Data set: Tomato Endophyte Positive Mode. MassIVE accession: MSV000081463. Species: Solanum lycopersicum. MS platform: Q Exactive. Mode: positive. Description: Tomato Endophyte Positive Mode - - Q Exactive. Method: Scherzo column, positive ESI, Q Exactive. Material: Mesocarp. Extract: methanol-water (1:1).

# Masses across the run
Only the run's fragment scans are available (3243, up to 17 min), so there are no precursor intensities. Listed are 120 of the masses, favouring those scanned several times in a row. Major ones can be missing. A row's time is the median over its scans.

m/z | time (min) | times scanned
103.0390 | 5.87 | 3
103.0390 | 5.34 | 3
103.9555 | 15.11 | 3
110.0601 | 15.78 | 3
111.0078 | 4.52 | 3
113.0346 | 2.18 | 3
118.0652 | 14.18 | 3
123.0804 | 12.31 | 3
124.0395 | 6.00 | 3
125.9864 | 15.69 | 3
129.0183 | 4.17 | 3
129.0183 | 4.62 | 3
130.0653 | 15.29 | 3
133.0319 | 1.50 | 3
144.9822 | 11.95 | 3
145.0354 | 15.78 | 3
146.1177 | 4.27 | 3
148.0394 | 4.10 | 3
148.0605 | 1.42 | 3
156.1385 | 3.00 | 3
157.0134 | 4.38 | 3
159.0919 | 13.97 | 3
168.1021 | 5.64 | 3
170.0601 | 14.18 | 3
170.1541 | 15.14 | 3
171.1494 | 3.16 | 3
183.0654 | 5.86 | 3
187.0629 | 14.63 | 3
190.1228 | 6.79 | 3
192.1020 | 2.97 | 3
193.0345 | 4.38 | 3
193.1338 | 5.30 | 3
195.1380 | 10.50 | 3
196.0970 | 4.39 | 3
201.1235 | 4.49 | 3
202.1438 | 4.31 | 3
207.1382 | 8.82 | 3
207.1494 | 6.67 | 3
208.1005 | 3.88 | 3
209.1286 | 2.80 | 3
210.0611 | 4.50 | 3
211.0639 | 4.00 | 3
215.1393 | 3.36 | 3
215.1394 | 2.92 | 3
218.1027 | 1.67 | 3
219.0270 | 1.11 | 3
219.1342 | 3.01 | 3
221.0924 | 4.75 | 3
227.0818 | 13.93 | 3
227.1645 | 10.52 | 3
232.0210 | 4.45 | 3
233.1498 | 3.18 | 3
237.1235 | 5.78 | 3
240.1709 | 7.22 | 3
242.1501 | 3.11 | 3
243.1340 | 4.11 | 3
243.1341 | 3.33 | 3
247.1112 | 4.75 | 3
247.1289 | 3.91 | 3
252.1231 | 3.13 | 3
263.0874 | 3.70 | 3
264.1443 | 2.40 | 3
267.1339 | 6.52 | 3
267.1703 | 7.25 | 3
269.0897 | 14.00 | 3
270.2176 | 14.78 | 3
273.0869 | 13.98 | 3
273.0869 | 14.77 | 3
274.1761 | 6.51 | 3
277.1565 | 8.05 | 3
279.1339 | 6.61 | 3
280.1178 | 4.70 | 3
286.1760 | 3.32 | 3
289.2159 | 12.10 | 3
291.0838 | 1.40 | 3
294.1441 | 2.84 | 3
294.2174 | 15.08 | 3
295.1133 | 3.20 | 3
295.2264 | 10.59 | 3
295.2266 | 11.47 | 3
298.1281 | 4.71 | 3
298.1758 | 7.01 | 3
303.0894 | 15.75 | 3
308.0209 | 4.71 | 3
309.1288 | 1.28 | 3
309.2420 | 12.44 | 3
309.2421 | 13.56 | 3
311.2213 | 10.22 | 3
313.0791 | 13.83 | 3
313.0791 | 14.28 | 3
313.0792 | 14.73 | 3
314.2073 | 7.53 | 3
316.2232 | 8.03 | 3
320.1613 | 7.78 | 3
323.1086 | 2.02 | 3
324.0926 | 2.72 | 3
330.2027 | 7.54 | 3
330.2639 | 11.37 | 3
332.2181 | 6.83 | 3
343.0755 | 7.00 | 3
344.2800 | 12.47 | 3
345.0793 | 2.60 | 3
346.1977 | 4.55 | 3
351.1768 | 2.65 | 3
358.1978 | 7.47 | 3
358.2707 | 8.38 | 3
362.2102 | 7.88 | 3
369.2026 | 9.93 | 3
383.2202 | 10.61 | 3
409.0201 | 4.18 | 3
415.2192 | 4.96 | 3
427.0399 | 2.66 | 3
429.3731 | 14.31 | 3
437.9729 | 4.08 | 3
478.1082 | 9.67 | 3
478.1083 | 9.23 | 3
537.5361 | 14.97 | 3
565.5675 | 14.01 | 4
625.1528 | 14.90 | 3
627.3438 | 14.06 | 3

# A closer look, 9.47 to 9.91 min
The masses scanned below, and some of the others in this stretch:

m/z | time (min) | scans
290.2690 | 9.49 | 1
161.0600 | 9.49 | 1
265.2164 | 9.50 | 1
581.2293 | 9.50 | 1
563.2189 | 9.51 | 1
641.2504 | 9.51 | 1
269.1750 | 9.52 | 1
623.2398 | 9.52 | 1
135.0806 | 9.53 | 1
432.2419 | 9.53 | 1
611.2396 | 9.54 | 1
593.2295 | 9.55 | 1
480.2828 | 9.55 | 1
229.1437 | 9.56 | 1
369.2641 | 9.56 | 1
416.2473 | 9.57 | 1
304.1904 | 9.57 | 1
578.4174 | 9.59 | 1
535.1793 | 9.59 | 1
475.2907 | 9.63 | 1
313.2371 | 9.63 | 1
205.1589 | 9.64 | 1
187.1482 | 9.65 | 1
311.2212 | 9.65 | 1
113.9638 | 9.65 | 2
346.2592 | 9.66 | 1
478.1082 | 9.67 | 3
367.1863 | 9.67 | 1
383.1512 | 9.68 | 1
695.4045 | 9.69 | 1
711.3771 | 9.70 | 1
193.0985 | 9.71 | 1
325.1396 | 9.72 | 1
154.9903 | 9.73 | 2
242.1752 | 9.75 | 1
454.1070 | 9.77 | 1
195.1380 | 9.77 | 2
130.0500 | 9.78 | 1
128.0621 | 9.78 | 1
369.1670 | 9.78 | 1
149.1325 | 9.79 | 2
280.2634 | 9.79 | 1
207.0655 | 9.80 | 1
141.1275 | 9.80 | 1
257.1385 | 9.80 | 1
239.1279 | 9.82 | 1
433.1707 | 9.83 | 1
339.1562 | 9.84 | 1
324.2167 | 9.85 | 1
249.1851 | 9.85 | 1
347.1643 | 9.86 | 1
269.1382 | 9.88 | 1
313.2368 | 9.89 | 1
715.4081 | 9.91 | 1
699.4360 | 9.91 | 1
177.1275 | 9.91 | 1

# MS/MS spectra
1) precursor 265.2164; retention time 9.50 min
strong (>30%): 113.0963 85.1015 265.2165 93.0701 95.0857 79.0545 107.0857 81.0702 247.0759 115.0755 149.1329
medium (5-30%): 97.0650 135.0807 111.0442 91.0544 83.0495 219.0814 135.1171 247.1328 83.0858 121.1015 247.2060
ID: Precursor ion composition C17H29O2+; no structure assigned.
Assigned peaks: 79.0545 = C6H7+; 81.0702 = C6H9+; 83.0495 = C5H7O+; 83.0858 = C6H11+; 85.1015 = C6H13+; 91.0544 = C7H7+; 93.0701 = C7H9+; 95.0857 = C7H11+; 97.0650 = C6H9O+; 107.0857 = C8H11+; 111.0442 = C6H7O2+; 113.0963 = C7H13O+; 115.0755 = C6H11O2+; 121.1015 = C9H13+; 135.0807 = C9H11O+; 135.1171 = C10H15+; 149.1329 = C11H17+; 247.2060 = C17H27O+; 265.2165 = C17H29O2+ precursor

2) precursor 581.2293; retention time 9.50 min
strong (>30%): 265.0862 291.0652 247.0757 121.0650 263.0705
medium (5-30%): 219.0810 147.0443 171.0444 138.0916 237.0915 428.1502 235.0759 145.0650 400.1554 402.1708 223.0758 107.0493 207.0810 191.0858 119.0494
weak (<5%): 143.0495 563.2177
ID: Likely formula C34H32N2O7 ([M+H]+, ion C34H33N2O7+).
Assigned peaks: 107.0493 = C7H7O+; 119.0494 = C8H7O+; 121.0650 = C8H9O+; 138.0916 = C8H12NO+; 143.0495 = C10H7O+; 145.0650 = C10H9O+; 147.0443 = C9H7O2+; 171.0444 = C11H7O2+; 191.0858 = C15H11+; 207.0810 = C15H11O+; 219.0810 = C16H11O+; 223.0758 = C15H11O2+; 235.0759 = C16H11O2+; 237.0915 = C16H13O2+; 247.0757 = C17H11O2+; 263.0705 = C17H11O3+; 265.0862 = C17H13O3+; 291.0652 = C18H11O4+; 400.1554 = C25H22NO4+; 402.1708 = C25H24NO4+; 428.1502 = C26H22NO5+; 563.2177 = C34H31N2O6+
Chance of each structure for C34H32N2O7 [M+H]+: 11% O=C(C=Cc1ccc2c(c1)C(C(=O)NCC(O)c1ccc(O)cc1)C(c1ccc(O)cc1)O2)NCCc1ccc(O)cc1 (in silico); 5% O=C(C=Cc1ccc2c(c1)C(C(=O)NCCc1ccc(O)cc1)C(c1ccc(O)cc1)O2)NCC(O)c1ccc(O)cc1 (in silico); 84% none of these

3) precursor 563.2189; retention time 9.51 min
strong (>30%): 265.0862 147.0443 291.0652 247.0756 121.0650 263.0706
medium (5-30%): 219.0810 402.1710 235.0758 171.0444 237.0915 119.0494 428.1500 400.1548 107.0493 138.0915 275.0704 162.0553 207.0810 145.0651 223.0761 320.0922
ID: Appears at about the same time as scan 2, and the two masses fit one molecule, C34H32N2O7, as [M+H]+ there and [M+H-H2O]+ here. That would make the ion C34H31N2O6+.
Assigned peaks: 107.0493 = C7H7O+; 119.0494 = C8H7O+; 121.0650 = C8H9O+; 138.0915 = C8H12NO+; 145.0651 = C10H9O+; 147.0443 = C9H7O2+; 162.0553 = C9H8NO2+; 171.0444 = C11H7O2+; 207.0810 = C15H11O+; 219.0810 = C16H11O+; 223.0761 = C15H11O2+; 235.0758 = C16H11O2+; 237.0915 = C16H13O2+; 247.0756 = C17H11O2+; 263.0706 = C17H11O3+; 265.0862 = C17H13O3+; 275.0704 = C18H11O3+; 291.0652 = C18H11O4+; 320.0922 = C19H14NO4+; 400.1548 = C25H22NO4+; 402.1710 = C25H24NO4+; 428.1500 = C26H22NO5+
Chance of each structure for C34H30N2O6 [M+H]+: 19% O=C(C=Cc1ccc2c(c1)C(C(=O)NC=Cc1ccc(O)cc1)C(c1ccc(O)cc1)O2)NCCc1ccc(O)cc1 (in silico); 81% none of these

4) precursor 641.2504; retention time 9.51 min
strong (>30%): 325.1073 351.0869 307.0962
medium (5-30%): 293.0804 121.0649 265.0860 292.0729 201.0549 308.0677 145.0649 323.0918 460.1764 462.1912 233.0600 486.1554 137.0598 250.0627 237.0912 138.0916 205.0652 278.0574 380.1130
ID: Likely formula C36H36N2O9 ([M+H]+, ion C36H37N2O9+).
Assigned peaks: 121.0649 = C8H9O+; 137.0598 = C8H9O2+; 138.0916 = C8H12NO+; 145.0649 = C10H9O+; 201.0549 = C12H9O3+; 205.0652 = C15H9O+; 233.0600 = C16H9O2+; 237.0912 = C16H13O2+; 265.0860 = C17H13O3+; 292.0729 = C18H12O4+•; 293.0804 = C18H13O4+; 307.0962 = C19H15O4+; 308.0677 = C18H12O5+•; 323.0918 = C19H15O5+; 325.1073 = C19H17O5+; 351.0869 = C20H15O6+; 380.1130 = C21H18NO6+; 460.1764 = C27H26NO6+; 462.1912 = C27H28NO6+; 486.1554 = C28H24NO7+
Chance of each structure for C36H36N2O9 [M+H]+: 6% COc1cc(C2Oc3c(OC)cc(C=CC(=O)NCC(O)c4ccc(O)cc4)cc3C2C(=O)NCCc2ccc(O)cc2)ccc1O (in silico); 6% COc1cc(C2Oc3c(OC)cc(C=CC(=O)NCCc4ccc(O)cc4)cc3C2C(=O)NCC(O)c2ccc(O)cc2)ccc1O (in silico); 88% none of these

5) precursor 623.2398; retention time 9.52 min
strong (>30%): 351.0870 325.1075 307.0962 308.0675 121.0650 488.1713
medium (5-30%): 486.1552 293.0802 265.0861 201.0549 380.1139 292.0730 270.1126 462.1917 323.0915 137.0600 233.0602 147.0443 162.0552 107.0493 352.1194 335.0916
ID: Elutes with scan 4, and together they fit one molecule, C36H36N2O9, as [M+H]+ there and [M+H-H2O]+ here. The ion is then C36H35N2O8+.
Assigned peaks: 107.0493 = C7H7O+; 121.0650 = C8H9O+; 137.0600 = C8H9O2+; 147.0443 = C9H7O2+; 162.0552 = C9H8NO2+; 201.0549 = C12H9O3+; 233.0602 = C16H9O2+; 265.0861 = C17H13O3+; 270.1126 = C16H16NO3+; 292.0730 = C18H12O4+•; 293.0802 = C18H13O4+; 307.0962 = C19H15O4+; 308.0675 = C18H12O5+•; 323.0915 = C19H15O5+; 325.1075 = C19H17O5+; 335.0916 = C20H15O5+; 351.0870 = C20H15O6+; 352.1194 = C20H18NO5+; 380.1139 = C21H18NO6+; 462.1917 = C27H28NO6+; 486.1552 = C28H24NO7+; 488.1713 = C28H26NO7+

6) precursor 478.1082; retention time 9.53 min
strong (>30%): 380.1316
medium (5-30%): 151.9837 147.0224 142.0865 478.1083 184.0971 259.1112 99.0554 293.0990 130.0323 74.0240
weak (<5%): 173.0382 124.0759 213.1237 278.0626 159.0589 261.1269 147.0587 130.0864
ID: Mass differences fit H3PO4 to 380.1316. Low-mass fragments fit 142.0865 C7H12NO2+, 99.0554 C4H7N2O+, 74.0240 C2H4NO2+.

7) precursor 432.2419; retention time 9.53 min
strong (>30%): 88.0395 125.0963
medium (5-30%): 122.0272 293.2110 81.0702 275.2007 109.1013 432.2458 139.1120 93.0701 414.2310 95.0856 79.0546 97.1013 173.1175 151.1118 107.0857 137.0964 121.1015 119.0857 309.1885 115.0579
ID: Ion formula probably C21H38NO6S+.
Assigned peaks: 79.0546 = C6H7+; 81.0702 = C6H9+; 88.0395 = C3H6NO2+; 93.0701 = C7H9+; 95.0856 = C7H11+; 97.1013 = C7H13+; 107.0857 = C8H11+; 109.1013 = C8H13+; 115.0579 = C6H11S+; 119.0857 = C9H11+; 121.1015 = C9H13+; 122.0272 = C3H8NO2S+; 125.0963 = C8H13O+; 137.0964 = C9H13O+; 139.1120 = C9H15O+; 151.1118 = C10H15O+; 173.1175 = C9H17O3+; 275.2007 = C18H27O2+; 293.2110 = C18H29O3+; 309.1885 = C18H29O2S+; 414.2310 = C21H36NO5S+; 432.2458 = C21H38NO6S+ precursor

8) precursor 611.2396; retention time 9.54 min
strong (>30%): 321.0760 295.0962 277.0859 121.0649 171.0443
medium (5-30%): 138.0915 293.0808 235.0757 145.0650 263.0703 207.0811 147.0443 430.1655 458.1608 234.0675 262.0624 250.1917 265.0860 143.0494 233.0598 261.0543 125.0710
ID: Likely formula C35H34N2O8 ([M+H]+, ion C35H35N2O8+).
Assigned peaks: 121.0649 = C8H9O+; 125.0710 = C6H9N2O+; 138.0915 = C8H12NO+; 143.0494 = C10H7O+; 145.0650 = C10H9O+; 147.0443 = C9H7O2+; 171.0443 = C11H7O2+; 207.0811 = C15H11O+; 233.0598 = C16H9O2+; 235.0757 = C16H11O2+; 261.0543 = C17H9O3+; 263.0703 = C17H11O3+; 265.0860 = C17H13O3+; 277.0859 = C18H13O3+; 293.0808 = C18H13O4+; 295.0962 = C18H15O4+; 321.0760 = C19H13O5+; 430.1655 = C26H24NO5+; 458.1608 = C27H24NO6+
Chance of each structure for C35H34N2O8 [M+H]+: 6% COc1cc(C2Oc3ccc(C=CC(=O)NCCc4ccc(O)cc4)cc3C2C(=O)NCC(O)c2ccc(O)cc2)ccc1O (in silico); 5% COc1cc(C2Oc3ccc(C=CC(=O)NCC(O)c4ccc(O)cc4)cc3C2C(=O)NCCc2ccc(O)cc2)ccc1O (in silico); 89% none of these

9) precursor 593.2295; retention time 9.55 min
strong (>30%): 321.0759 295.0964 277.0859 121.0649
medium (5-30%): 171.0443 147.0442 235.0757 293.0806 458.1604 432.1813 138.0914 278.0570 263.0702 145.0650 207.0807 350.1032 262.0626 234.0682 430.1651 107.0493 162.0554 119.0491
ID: Appears at about the same time as scan 8, and the two masses fit one molecule, C35H34N2O8, as [M+H]+ there and [M+H-H2O]+ here. So this ion is probably C35H33N2O7+.
Assigned peaks: 107.0493 = C7H7O+; 119.0491 = C8H7O+; 121.0649 = C8H9O+; 138.0914 = C8H12NO+; 145.0650 = C10H9O+; 147.0442 = C9H7O2+; 162.0554 = C9H8NO2+; 171.0443 = C11H7O2+; 207.0807 = C15H11O+; 235.0757 = C16H11O2+; 263.0702 = C17H11O3+; 277.0859 = C18H13O3+; 278.0570 = C17H10O4+•; 293.0806 = C18H13O4+; 295.0964 = C18H15O4+; 321.0759 = C19H13O5+; 350.1032 = C20H16NO5+; 430.1651 = C26H24NO5+; 432.1813 = C26H26NO5+; 458.1604 = C27H24NO6+

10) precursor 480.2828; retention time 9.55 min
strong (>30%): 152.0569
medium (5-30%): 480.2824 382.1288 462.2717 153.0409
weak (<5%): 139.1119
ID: Likely formula C23H37N5O6 ([M+H]+, ion C23H38N5O6+).
Assigned peaks: 139.1119 = C9H15O+; 152.0569 = C5H6N5O+; 153.0409 = C5H5N4O2+; 462.2717 = C23H36N5O5+; 480.2824 = C23H38N5O6+ precursor

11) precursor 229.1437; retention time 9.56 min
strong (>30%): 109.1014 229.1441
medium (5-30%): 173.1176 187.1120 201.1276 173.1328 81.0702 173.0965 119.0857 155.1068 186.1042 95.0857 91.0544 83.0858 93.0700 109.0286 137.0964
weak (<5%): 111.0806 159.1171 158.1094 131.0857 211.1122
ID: Likely formula C12H20O4 ([M+H]+, ion C12H21O4+).
Assigned peaks: 81.0702 = C6H9+; 83.0858 = C6H11+; 91.0544 = C7H7+; 93.0700 = C7H9+; 95.0857 = C7H11+; 109.0286 = C6H5O2+; 109.1014 = C8H13+; 111.0806 = C7H11O+; 119.0857 = C9H11+; 131.0857 = C10H11+; 137.0964 = C9H13O+; 155.1068 = C9H15O2+; 173.1176 = C9H17O3+; 229.1441 = C12H21O4+ precursor

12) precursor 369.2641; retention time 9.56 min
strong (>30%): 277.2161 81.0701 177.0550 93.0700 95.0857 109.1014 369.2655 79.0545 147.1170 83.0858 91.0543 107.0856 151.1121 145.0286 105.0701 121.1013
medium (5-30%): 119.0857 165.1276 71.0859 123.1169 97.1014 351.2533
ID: Ion formula probably C21H37O5+.
Assigned peaks: 71.0859 = C5H11+; 79.0545 = C6H7+; 81.0701 = C6H9+; 83.0858 = C6H11+; 91.0543 = C7H7+; 93.0700 = C7H9+; 95.0857 = C7H11+; 97.1014 = C7H13+; 105.0701 = C8H9+; 107.0856 = C8H11+; 109.1014 = C8H13+; 119.0857 = C9H11+; 121.1013 = C9H13+; 123.1169 = C9H15+; 145.0286 = C9H5O2+; 147.1170 = C11H15+; 151.1121 = C10H15O+; 165.1276 = C11H17O+; 177.0550 = C10H9O3+; 277.2161 = C18H29O2+; 351.2533 = C21H35O4+; 369.2655 = C21H37O5+ precursor

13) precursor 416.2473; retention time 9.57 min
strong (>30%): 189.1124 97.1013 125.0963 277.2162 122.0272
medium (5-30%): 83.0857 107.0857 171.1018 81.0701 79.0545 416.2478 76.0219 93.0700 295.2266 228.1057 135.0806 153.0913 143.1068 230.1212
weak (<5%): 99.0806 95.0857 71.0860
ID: Likely formula C21H37NO5S ([M+H]+, ion C21H38NO5S+).
Assigned peaks: 71.0860 = C5H11+; 76.0219 = C2H6NS+; 79.0545 = C6H7+; 81.0701 = C6H9+; 83.0857 = C6H11+; 93.0700 = C7H9+; 95.0857 = C7H11+; 97.1013 = C7H13+; 99.0806 = C6H11O+; 107.0857 = C8H11+; 122.0272 = C3H8NO2S+; 125.0963 = C8H13O+; 135.0806 = C9H11O+; 143.1068 = C8H15O2+; 153.0913 = C9H13O2+; 171.1018 = C9H15O3+; 189.1124 = C9H17O4+; 228.1057 = C11H18NO2S+; 230.1212 = C11H20NO2S+; 277.2162 = C18H29O2+; 295.2266 = C18H31O3+; 416.2478 = C21H38NO5S+ precursor
Chance of each structure for C21H37NO5S [M+H]+: 15% CCCCCC=CC(CC(=O)CCCCCCCC(=O)O)SCC(N)C(=O)O (in silico); 85% none of these

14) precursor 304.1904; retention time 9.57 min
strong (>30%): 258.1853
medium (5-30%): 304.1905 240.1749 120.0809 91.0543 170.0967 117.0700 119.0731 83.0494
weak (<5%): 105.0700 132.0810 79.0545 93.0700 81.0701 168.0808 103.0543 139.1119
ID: The ion is C18H26NO3+.
Assigned peaks: 79.0545 = C6H7+; 83.0494 = C5H7O+; 91.0543 = C7H7+; 93.0700 = C7H9+; 105.0700 = C8H9+; 117.0700 = C9H9+; 120.0809 = C8H10N+; 132.0810 = C9H10N+; 170.0967 = C12H12N+; 240.1749 = C17H22N+; 258.1853 = C17H24NO+; 304.1905 = C18H26NO3+ precursor

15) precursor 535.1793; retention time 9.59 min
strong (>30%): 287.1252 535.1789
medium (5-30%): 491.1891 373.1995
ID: Likely formula C24H32O12 ([M+Na]+, ion C24H32NaO12+).
Assigned peaks: 287.1252 = C15H20NaO4+; 373.1995 = C20H30NaO5+; 491.1891 = C23H32NaO10+; 535.1789 = C24H32NaO12+ precursor

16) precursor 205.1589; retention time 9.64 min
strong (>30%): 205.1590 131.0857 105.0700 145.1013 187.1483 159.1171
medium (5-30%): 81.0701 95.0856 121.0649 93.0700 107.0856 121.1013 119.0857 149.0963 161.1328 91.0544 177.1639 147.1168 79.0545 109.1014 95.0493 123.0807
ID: The ion is C14H21O+.
Assigned peaks: 79.0545 = C6H7+; 81.0701 = C6H9+; 91.0544 = C7H7+; 93.0700 = C7H9+; 95.0493 = C6H7O+; 95.0856 = C7H11+; 105.0700 = C8H9+; 107.0856 = C8H11+; 109.1014 = C8H13+; 119.0857 = C9H11+; 121.0649 = C8H9O+; 121.1013 = C9H13+; 123.0807 = C8H11O+; 131.0857 = C10H11+; 145.1013 = C11H13+; 147.1168 = C11H15+; 149.0963 = C10H13O+; 159.1171 = C12H15+; 161.1328 = C12H17+; 177.1639 = C13H21+; 187.1483 = C14H19+; 205.1590 = C14H21O+ precursor

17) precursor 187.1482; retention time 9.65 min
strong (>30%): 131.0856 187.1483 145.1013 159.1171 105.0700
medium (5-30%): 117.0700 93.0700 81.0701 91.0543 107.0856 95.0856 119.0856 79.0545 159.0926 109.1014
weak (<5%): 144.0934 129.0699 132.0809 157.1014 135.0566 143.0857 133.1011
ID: The ion is C14H19+.
Assigned peaks: 79.0545 = C6H7+; 81.0701 = C6H9+; 91.0543 = C7H7+; 93.0700 = C7H9+; 95.0856 = C7H11+; 105.0700 = C8H9+; 107.0856 = C8H11+; 109.1014 = C8H13+; 117.0700 = C9H9+; 119.0856 = C9H11+; 129.0699 = C10H9+; 131.0856 = C10H11+; 143.0857 = C11H11+; 145.1013 = C11H13+; 157.1014 = C12H13+; 159.1171 = C12H15+; 187.1483 = C14H19+ precursor

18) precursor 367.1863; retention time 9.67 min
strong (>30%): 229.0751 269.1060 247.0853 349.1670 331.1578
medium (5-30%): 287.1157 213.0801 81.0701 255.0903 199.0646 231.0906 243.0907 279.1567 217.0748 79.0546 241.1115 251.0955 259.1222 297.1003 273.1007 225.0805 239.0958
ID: Low-mass fragments fit 81.0701 C6H9+, 79.0546 C6H7+.

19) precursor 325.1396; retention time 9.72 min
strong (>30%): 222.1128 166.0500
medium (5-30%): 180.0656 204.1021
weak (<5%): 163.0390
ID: Likely formula C15H20N2O6 ([M+H]+, ion C15H21N2O6+).
Assigned peaks: 166.0500 = C8H8NO3+; 180.0656 = C9H10NO3+; 204.1021 = C12H14NO2+; 222.1128 = C12H16NO3+

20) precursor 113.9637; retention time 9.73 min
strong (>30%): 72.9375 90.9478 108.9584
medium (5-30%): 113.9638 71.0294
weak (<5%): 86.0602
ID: Probably not a sample metabolite as such: iron adduct ion, FeC2H4NO+.

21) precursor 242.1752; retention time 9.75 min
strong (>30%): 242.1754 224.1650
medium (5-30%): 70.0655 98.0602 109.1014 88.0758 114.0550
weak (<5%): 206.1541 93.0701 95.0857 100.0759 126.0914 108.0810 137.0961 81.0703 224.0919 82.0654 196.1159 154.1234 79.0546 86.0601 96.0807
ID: The ion is C13H24NO3+.
Assigned peaks: 70.0655 = C4H8N+; 79.0546 = C6H7+; 81.0703 = C6H9+; 82.0654 = C5H8N+; 86.0601 = C4H8NO+; 88.0758 = C4H10NO+; 93.0701 = C7H9+; 95.0857 = C7H11+; 96.0807 = C6H10N+; 98.0602 = C5H8NO+; 100.0759 = C5H10NO+; 108.0810 = C7H10N+; 109.1014 = C8H13+; 114.0550 = C5H8NO2+; 126.0914 = C7H12NO+; 137.0961 = C9H13O+; 154.1234 = C9H16NO+; 206.1541 = C13H20NO+; 224.1650 = C13H22NO2+; 242.1754 = C13H24NO3+ precursor

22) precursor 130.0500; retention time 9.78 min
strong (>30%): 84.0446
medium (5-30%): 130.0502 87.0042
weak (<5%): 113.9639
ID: Likely formula C5H7NO3 ([M+H]+, ion C5H8NO3+).
Assigned peaks: 84.0446 = C4H6NO+; 130.0502 = C5H8NO3+ precursor
Chance of each structure for C5H7NO3 [M+H]+: 13% Pyroglutamic acid, O=C1CCC(C(=O)O)N1; 87% none of these

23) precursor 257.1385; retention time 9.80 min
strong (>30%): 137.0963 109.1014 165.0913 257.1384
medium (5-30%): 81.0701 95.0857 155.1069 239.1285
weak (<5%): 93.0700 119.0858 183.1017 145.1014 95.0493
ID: The ion is C13H21O5+.
Assigned peaks: 81.0701 = C6H9+; 93.0700 = C7H9+; 95.0857 = C7H11+; 109.1014 = C8H13+; 119.0858 = C9H11+; 137.0963 = C9H13O+; 155.1069 = C9H15O2+; 165.0913 = C10H13O2+; 183.1017 = C10H15O3+; 239.1285 = C13H19O4+; 257.1384 = C13H21O5+ precursor

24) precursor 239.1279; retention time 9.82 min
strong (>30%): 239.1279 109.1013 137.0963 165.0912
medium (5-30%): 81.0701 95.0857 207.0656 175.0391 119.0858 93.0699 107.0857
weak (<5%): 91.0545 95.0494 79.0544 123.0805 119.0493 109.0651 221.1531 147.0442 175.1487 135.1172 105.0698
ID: The ion is C13H19O4+.
Assigned peaks: 79.0544 = C6H7+; 81.0701 = C6H9+; 91.0545 = C7H7+; 93.0699 = C7H9+; 95.0494 = C6H7O+; 95.0857 = C7H11+; 107.0857 = C8H11+; 109.0651 = C7H9O+; 109.1013 = C8H13+; 119.0493 = C8H7O+; 119.0858 = C9H11+; 123.0805 = C8H11O+; 137.0963 = C9H13O+; 165.0912 = C10H13O2+; 239.1279 = C13H19O4+ precursor

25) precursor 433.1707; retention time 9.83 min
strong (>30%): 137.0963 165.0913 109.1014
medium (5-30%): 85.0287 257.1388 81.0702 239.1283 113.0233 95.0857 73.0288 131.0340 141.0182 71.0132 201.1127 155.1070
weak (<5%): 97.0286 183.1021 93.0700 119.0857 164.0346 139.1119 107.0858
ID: Ion formula probably C19H29O11+.
Assigned peaks: 71.0132 = C3H3O2+; 73.0288 = C3H5O2+; 81.0702 = C6H9+; 85.0287 = C4H5O2+; 93.0700 = C7H9+; 95.0857 = C7H11+; 97.0286 = C5H5O2+; 109.1014 = C8H13+; 113.0233 = C5H5O3+; 119.0857 = C9H11+; 131.0340 = C5H7O4+; 137.0963 = C9H13O+; 141.0182 = C6H5O4+; 155.1070 = C9H15O2+; 165.0913 = C10H13O2+; 183.1021 = C10H15O3+; 201.1127 = C10H17O4+; 239.1283 = C13H19O4+; 257.1388 = C13H21O5+

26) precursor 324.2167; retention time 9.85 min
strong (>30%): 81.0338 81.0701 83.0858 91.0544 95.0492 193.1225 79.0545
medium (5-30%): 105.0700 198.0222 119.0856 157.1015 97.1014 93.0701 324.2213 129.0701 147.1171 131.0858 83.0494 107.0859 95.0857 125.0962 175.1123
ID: The ion is C18H30NO4+.
Assigned peaks: 79.0545 = C6H7+; 81.0338 = C5H5O+; 81.0701 = C6H9+; 83.0494 = C5H7O+; 83.0858 = C6H11+; 91.0544 = C7H7+; 93.0701 = C7H9+; 95.0492 = C6H7O+; 95.0857 = C7H11+; 97.1014 = C7H13+; 105.0700 = C8H9+; 107.0859 = C8H11+; 119.0856 = C9H11+; 125.0962 = C8H13O+; 129.0701 = C10H9+; 131.0858 = C10H11+; 147.1171 = C11H15+; 157.1015 = C12H13+; 175.1123 = C12H15O+; 193.1225 = C12H17O2+

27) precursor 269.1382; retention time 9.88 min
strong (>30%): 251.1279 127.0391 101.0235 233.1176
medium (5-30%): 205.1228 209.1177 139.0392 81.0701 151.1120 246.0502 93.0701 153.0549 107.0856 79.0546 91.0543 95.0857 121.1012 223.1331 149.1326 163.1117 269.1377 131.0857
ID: The ion is C14H21O5+.
Assigned peaks: 79.0546 = C6H7+; 81.0701 = C6H9+; 91.0543 = C7H7+; 93.0701 = C7H9+; 95.0857 = C7H11+; 101.0235 = C4H5O3+; 107.0856 = C8H11+; 121.1012 = C9H13+; 127.0391 = C6H7O3+; 131.0857 = C10H11+; 139.0392 = C7H7O3+; 149.1326 = C11H17+; 151.1120 = C10H15O+; 153.0549 = C8H9O3+; 163.1117 = C11H15O+; 205.1228 = C13H17O2+; 209.1177 = C12H17O3+; 223.1331 = C13H19O3+; 233.1176 = C14H17O3+; 251.1279 = C14H19O4+; 269.1377 = C14H21O5+ precursor

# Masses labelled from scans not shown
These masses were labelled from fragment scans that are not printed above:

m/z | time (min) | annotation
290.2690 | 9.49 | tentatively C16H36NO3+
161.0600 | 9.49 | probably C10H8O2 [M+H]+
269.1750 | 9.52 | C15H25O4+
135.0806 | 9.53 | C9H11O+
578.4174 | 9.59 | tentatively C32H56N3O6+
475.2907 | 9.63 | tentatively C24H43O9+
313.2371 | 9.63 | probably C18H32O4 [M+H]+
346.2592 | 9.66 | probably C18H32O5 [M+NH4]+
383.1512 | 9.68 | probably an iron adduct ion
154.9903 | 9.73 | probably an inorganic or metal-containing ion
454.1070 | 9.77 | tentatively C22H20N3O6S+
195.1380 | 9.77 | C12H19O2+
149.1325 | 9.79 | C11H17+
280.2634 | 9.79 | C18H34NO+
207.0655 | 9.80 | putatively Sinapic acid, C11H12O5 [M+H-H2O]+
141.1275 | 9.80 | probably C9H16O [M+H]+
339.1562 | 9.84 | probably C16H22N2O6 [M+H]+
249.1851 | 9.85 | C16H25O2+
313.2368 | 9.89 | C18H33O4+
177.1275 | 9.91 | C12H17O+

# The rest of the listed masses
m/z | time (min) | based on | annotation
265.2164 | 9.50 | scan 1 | C17H29O2+
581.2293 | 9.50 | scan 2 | probably C34H32N2O7 [M+H]+
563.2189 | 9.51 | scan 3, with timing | probably [M+H-H2O]+ of the molecule that gives 581.2293 (C34H32N2O7)
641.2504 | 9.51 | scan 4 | probably C36H36N2O9 [M+H]+
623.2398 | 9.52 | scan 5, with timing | probably [M+H-H2O]+ of the molecule that gives 641.2504 (C36H36N2O9)
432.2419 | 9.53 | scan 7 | tentatively C21H38NO6S+
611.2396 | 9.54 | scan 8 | probably C35H34N2O8 [M+H]+
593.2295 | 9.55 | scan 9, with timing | probably [M+H-H2O]+ of the molecule that gives 611.2396 (C35H34N2O8)
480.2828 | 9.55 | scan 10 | probably C23H37N5O6 [M+H]+
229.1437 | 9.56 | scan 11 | probably C12H20O4 [M+H]+
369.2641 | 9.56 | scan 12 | tentatively C21H37O5+
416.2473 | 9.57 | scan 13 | probably C21H37NO5S [M+H]+
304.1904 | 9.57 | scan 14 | C18H26NO3+
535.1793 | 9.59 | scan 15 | probably C24H32O12 [M+Na]+
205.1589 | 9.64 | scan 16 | C14H21O+
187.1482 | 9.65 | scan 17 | C14H19+
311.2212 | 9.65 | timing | probably [M+H-H2O]+ of the molecule that gives 346.2592 (C18H32O5)
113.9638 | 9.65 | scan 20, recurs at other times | probably an iron adduct ion (perhaps background, or a peak's tail)
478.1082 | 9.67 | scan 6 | unknown
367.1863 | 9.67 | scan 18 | unknown
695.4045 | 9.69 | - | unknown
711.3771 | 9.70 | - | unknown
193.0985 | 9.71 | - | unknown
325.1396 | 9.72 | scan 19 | probably C15H20N2O6 [M+H]+
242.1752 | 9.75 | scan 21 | C13H24NO3+
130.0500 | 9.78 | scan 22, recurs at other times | probably C5H7NO3 [M+H]+ (perhaps background, or a peak's tail)
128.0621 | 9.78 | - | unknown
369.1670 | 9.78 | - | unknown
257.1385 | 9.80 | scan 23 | C13H21O5+
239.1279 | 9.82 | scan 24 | C13H19O4+
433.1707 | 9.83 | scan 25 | tentatively C19H29O11+
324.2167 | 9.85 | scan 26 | C18H30NO4+
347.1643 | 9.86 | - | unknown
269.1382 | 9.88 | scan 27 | C14H21O5+
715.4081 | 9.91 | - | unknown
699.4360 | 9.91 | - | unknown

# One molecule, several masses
- At 9.50 min, 2 masses probably come from one molecule, C34H32N2O7: 581.2293 [M+H]+ and 563.2189 [M+H-H2O]+.
- At 9.51 min, 2 masses probably come from one molecule, C36H36N2O9: 641.2504 [M+H]+ and 623.2398 [M+H-H2O]+.
- At 9.54 min, 2 masses probably come from one molecule, C35H34N2O8: 611.2396 [M+H]+ and 593.2295 [M+H-H2O]+.
- At 9.66 min, 2 masses probably come from one molecule, C18H32O5: 346.2592 [M+NH4]+ and 311.2212 [M+H-H2O]+.